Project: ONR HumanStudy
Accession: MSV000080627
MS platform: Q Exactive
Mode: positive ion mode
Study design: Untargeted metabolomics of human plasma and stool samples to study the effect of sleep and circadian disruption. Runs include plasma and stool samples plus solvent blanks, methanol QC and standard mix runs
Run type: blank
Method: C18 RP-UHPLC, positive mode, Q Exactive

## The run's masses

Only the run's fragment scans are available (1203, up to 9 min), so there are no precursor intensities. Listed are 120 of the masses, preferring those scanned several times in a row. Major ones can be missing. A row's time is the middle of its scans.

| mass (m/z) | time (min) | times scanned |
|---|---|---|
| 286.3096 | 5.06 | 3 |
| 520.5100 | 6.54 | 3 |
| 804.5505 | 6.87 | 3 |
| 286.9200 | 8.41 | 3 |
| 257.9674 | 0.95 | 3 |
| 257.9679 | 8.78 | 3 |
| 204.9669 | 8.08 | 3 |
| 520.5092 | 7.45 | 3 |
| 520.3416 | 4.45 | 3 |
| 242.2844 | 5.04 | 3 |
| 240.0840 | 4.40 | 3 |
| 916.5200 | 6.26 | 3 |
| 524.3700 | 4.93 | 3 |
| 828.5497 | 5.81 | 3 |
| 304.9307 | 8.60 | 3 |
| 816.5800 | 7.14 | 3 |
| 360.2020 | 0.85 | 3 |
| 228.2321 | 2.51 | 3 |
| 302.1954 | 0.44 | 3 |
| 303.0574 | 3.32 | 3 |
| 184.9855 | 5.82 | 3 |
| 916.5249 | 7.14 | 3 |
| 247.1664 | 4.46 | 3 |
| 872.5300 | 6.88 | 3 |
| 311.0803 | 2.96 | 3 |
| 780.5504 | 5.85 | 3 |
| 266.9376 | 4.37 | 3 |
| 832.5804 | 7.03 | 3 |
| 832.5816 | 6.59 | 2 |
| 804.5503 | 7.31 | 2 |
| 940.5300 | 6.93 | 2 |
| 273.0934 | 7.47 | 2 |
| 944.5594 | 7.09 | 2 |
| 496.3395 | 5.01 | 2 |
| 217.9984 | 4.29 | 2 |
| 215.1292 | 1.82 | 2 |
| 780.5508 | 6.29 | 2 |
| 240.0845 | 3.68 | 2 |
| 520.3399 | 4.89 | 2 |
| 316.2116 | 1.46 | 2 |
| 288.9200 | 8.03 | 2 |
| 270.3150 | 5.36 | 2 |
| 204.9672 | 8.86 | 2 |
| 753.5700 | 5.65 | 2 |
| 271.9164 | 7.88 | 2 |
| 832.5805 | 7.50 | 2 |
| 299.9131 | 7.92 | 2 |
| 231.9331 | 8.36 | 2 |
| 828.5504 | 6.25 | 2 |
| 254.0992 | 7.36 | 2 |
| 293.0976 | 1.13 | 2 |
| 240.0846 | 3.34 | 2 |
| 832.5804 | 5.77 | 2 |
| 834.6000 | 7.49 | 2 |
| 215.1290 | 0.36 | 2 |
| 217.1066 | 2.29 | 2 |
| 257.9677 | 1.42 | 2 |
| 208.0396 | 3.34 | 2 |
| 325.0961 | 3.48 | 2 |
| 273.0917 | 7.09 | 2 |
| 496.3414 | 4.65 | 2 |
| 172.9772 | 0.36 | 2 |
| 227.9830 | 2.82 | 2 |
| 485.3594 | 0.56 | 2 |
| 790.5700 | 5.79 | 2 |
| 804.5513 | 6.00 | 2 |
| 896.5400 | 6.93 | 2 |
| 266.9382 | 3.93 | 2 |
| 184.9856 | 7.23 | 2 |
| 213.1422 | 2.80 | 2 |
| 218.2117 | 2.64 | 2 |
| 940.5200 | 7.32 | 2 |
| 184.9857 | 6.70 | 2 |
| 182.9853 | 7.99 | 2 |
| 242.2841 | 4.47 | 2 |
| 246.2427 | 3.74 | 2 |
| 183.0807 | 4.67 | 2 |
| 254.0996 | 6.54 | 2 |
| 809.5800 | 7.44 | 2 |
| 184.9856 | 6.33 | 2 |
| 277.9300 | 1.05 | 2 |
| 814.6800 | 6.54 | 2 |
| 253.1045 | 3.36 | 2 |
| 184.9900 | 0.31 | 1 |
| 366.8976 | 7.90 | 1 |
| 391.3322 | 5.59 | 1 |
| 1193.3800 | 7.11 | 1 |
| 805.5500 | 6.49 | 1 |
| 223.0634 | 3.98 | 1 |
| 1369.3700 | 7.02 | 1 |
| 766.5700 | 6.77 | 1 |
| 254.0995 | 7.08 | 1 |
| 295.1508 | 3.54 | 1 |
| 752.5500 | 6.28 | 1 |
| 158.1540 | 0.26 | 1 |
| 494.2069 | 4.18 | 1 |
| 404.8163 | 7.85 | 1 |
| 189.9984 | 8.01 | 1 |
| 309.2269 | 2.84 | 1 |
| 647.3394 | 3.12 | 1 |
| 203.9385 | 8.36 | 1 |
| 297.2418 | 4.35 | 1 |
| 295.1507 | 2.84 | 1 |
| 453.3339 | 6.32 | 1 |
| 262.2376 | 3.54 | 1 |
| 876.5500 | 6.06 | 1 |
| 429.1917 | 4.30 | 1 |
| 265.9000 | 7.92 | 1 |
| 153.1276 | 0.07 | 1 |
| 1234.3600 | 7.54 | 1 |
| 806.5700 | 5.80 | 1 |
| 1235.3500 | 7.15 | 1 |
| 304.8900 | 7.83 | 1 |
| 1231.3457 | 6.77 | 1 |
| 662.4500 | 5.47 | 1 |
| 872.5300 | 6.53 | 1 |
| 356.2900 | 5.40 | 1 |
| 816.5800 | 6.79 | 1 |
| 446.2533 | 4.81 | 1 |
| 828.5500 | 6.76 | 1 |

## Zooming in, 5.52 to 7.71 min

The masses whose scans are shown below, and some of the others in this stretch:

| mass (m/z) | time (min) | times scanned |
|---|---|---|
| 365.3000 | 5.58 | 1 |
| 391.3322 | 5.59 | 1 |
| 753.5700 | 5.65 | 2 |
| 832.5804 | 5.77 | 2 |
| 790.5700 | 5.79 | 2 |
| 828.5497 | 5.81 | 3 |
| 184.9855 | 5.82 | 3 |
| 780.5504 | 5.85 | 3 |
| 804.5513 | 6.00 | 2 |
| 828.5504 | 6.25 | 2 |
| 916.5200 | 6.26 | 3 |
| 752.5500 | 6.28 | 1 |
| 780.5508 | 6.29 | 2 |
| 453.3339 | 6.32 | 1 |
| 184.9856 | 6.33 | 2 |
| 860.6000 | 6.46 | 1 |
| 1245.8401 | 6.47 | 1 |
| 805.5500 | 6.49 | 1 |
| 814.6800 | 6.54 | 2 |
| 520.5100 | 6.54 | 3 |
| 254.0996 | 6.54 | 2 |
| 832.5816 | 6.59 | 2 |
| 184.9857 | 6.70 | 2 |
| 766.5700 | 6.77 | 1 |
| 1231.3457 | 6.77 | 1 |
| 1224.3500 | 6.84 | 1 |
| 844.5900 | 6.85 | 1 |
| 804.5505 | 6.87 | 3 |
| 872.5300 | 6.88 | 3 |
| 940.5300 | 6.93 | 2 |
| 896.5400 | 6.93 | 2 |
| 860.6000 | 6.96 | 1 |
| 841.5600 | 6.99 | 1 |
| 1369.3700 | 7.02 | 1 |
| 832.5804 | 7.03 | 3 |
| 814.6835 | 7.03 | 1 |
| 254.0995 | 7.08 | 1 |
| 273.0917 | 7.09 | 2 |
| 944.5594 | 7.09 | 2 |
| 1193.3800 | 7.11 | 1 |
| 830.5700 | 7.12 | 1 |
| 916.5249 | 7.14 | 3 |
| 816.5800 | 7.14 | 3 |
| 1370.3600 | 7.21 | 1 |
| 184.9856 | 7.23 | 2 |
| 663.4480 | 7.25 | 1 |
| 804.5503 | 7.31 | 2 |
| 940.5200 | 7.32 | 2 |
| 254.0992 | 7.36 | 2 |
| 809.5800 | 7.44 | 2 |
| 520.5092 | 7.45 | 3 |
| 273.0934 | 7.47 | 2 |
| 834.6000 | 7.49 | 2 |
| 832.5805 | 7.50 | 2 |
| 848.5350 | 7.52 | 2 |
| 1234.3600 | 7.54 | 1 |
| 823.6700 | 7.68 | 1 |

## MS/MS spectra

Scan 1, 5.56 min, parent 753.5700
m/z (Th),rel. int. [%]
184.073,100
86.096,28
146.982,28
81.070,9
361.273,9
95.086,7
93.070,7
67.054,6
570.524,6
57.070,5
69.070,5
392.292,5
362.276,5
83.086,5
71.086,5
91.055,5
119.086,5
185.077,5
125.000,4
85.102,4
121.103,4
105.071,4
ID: Unassigned.

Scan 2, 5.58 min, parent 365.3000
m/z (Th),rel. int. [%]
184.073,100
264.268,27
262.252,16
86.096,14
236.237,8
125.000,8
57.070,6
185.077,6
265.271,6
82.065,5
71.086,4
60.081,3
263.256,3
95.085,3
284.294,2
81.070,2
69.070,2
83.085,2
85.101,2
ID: Unknown.

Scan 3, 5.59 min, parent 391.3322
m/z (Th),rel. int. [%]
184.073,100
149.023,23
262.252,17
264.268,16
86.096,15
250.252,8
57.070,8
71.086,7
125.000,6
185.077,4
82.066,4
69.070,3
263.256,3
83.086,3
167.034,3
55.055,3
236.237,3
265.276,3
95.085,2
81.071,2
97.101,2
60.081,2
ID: Not annotated.

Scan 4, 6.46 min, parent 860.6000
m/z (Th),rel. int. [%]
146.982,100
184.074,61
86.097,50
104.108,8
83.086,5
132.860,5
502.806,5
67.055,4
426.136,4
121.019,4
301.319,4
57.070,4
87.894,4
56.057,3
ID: Peaks explained: 184.074 C5H15NO4P+, 104.108 C5H14NO+, 86.097 C5H12N+, 83.086 C6H11+. Best ion formula, uncertain: C46H87NO11P+. Confidence 0.61.

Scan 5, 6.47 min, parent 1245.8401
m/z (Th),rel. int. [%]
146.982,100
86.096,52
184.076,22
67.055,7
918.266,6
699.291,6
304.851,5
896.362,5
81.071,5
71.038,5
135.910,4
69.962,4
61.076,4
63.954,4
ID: No annotation.

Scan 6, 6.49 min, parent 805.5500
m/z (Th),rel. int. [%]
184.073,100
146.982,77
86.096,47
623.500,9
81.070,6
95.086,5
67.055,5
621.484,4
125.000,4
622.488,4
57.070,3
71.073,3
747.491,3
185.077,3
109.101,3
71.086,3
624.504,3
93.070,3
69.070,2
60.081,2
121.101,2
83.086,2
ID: Not annotated.

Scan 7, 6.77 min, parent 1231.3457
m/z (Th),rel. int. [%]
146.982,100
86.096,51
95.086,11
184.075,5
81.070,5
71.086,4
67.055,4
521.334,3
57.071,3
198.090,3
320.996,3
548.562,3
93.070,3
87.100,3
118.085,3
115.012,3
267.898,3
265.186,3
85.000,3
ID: Not annotated.

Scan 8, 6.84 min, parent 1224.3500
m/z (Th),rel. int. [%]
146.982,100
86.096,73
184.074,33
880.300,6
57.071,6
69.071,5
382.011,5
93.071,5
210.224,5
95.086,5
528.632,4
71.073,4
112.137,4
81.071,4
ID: No confident match or formula.

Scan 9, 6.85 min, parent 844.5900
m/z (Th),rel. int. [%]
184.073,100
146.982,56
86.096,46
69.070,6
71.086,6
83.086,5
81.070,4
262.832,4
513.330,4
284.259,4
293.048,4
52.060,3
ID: Not annotated.

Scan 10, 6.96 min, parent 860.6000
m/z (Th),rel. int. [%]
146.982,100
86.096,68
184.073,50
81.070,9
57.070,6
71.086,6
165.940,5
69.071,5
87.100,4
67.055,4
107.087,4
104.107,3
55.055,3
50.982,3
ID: Assigned product ions: 184.073 C5H15NO4P+, 86.096 C5H12N+. Best ion formula, uncertain: C46H87NO11P+. Confidence 0.61.

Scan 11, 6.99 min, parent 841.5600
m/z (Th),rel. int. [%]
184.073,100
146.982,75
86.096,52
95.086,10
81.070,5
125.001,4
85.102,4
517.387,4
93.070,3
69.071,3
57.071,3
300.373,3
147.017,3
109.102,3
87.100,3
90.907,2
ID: Not annotated.

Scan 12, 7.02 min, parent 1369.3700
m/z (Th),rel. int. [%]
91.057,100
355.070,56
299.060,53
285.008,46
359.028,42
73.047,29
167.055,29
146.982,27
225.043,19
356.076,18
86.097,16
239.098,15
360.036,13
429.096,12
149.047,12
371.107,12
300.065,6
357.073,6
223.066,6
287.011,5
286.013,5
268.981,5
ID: Reads as siloxane background ion. Confidence 0.95.

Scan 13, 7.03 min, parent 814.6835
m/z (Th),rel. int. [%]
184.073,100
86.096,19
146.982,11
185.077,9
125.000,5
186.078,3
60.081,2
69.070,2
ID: Lipid SM 42:2;O2 (C47H93N2O6P, [M+H]+); chains and positions are not fixed. The selected precursor is its M+1 isotope peak. Confidence 0.93.

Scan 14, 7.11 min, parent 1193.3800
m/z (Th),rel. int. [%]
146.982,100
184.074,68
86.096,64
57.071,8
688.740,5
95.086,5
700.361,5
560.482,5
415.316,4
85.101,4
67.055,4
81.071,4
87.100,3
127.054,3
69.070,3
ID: No confident match or formula.

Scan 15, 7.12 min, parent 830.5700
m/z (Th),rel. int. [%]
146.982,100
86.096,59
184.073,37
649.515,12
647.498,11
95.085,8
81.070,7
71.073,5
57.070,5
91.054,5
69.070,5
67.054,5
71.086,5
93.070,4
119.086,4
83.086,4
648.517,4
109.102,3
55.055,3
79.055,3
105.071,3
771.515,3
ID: Assigned product ions: 146.982 C2H5NaO4P+, 95.085 C7H11+, 86.096 C5H12N+. Best ion formula, uncertain: C46H82NNaO8P+. Confidence 0.69. Likely class: Glycerophospholipids.

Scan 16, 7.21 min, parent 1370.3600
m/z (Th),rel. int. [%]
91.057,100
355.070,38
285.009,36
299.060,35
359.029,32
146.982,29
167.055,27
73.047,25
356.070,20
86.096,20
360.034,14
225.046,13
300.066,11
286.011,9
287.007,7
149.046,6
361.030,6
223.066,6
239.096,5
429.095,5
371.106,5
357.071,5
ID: Reads as siloxane background ion. Confidence 0.95.

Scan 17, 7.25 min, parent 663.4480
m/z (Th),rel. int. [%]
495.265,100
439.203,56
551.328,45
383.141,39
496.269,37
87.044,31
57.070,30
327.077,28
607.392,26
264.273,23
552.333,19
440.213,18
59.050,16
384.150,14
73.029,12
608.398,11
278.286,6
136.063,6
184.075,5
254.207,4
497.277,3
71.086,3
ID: Fragments: 551.328 C34H48O4P+, 495.265 C30H40O4P+, 439.203 C26H32O4P+, 383.141 C22H24O4P+. [M+H]+ of C42H63O4P, probably Tris(2,4-di-tert-butylphenyl)phosphate, CC(C)(C)c1ccc(OP(=O)(Oc2ccc(C(C)(C)C)cc2C(C)(C)C)Oc2ccc(C(C)(C)C)cc2C(C)(C)C)c(C(C)(C)C)c1. Confidence 0.79. Likely class: Organic phosphoric acids and derivatives.
Candidates for C42H63O4P [M+H]+, with the chance of each: Tris(2,4-di-tert-butylphenyl)phosphate, CC(C)(C)c1ccc(OP(=O)(Oc2ccc(C(C)(C)C)cc2C(C)(C)C)Oc2ccc(C(C)(C)C)cc2C(C)(C)C)c(C(C)(C)C)c1, p=0.79; something else, p=0.21

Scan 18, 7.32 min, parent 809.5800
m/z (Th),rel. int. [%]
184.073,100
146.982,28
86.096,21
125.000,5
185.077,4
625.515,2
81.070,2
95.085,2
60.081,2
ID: Best ion formula, uncertain: C45H82N2O8P+.

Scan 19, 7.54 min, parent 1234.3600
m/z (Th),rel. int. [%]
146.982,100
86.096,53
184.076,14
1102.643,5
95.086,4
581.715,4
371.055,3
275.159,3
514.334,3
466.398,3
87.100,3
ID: Reads as siloxane background ion. This scan alone may not settle the call. Confidence 0.93.

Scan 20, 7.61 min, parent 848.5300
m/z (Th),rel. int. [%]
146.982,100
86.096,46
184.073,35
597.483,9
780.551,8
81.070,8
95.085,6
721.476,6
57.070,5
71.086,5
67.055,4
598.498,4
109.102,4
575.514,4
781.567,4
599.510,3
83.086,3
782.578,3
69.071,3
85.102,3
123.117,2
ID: No confident match or formula.

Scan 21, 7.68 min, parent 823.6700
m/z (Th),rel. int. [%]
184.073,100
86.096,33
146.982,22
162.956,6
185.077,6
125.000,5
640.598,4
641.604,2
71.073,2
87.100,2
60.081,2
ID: Fragments: 146.982 C2H5NaO4P+, 86.096 C5H12N+. Best ion formula, uncertain: C46H93N2NaO6P+. Confidence 0.58.

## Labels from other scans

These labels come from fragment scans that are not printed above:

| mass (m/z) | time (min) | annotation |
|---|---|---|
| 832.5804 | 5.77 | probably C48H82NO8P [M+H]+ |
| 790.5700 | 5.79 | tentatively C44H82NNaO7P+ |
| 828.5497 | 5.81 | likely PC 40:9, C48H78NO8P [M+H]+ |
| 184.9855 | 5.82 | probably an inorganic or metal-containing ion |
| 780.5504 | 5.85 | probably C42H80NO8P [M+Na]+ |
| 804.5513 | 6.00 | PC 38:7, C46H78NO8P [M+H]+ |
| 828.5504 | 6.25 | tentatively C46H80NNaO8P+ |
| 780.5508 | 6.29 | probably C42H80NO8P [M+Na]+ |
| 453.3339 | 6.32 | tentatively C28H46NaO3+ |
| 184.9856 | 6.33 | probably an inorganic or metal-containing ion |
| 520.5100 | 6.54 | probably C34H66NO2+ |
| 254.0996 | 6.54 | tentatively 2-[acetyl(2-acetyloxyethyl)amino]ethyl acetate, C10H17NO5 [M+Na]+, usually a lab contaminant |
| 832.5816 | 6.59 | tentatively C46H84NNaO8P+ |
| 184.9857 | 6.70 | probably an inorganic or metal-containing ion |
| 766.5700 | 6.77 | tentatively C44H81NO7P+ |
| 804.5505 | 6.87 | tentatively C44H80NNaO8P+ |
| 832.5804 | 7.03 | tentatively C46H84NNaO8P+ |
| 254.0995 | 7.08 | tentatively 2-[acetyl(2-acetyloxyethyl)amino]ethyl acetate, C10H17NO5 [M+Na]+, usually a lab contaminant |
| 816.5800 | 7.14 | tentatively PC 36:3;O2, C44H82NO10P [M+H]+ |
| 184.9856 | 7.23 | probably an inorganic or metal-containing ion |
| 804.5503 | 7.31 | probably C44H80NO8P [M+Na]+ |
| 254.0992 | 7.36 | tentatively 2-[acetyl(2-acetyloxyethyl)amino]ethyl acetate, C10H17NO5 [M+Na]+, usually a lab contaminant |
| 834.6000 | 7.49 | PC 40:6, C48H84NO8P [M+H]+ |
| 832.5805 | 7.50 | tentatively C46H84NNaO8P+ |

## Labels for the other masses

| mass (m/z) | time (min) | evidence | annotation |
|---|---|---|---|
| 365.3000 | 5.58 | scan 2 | unknown |
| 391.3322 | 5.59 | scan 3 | unknown |
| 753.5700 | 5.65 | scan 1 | unknown |
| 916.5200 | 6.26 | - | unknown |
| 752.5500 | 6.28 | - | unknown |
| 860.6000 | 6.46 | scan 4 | tentatively C46H87NO11P+ |
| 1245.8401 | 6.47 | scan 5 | unknown |
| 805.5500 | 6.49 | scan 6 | unknown |
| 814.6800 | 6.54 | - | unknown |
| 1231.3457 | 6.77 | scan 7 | unknown |
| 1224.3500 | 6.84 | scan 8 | unknown |
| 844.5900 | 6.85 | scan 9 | unknown |
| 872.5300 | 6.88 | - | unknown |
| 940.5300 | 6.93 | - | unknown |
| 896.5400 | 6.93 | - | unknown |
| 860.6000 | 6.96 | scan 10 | tentatively C46H87NO11P+ |
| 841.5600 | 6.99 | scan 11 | unknown |
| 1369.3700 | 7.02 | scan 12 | probably a siloxane background ion |
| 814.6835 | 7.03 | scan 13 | perhaps an isotope peak of C47H94N2O6P+ |
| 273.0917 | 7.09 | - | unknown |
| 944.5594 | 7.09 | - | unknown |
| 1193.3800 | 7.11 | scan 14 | unknown |
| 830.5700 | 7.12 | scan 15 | tentatively C46H82NNaO8P+ |
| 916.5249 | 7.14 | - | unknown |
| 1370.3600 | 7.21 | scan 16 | probably a siloxane background ion |
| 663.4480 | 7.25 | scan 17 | likely Tris(2,4-di-tert-butylphenyl)phosphate, C42H63O4P [M+H]+, usually a lab contaminant |
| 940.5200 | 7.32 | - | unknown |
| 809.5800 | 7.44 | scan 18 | tentatively C45H82N2O8P+ |
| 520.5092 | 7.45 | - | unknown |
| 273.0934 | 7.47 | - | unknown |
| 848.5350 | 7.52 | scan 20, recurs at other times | unknown (perhaps background, or a peak's tail) |
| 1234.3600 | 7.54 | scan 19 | probably a siloxane background ion |
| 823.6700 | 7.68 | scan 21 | tentatively C46H93N2NaO6P+ |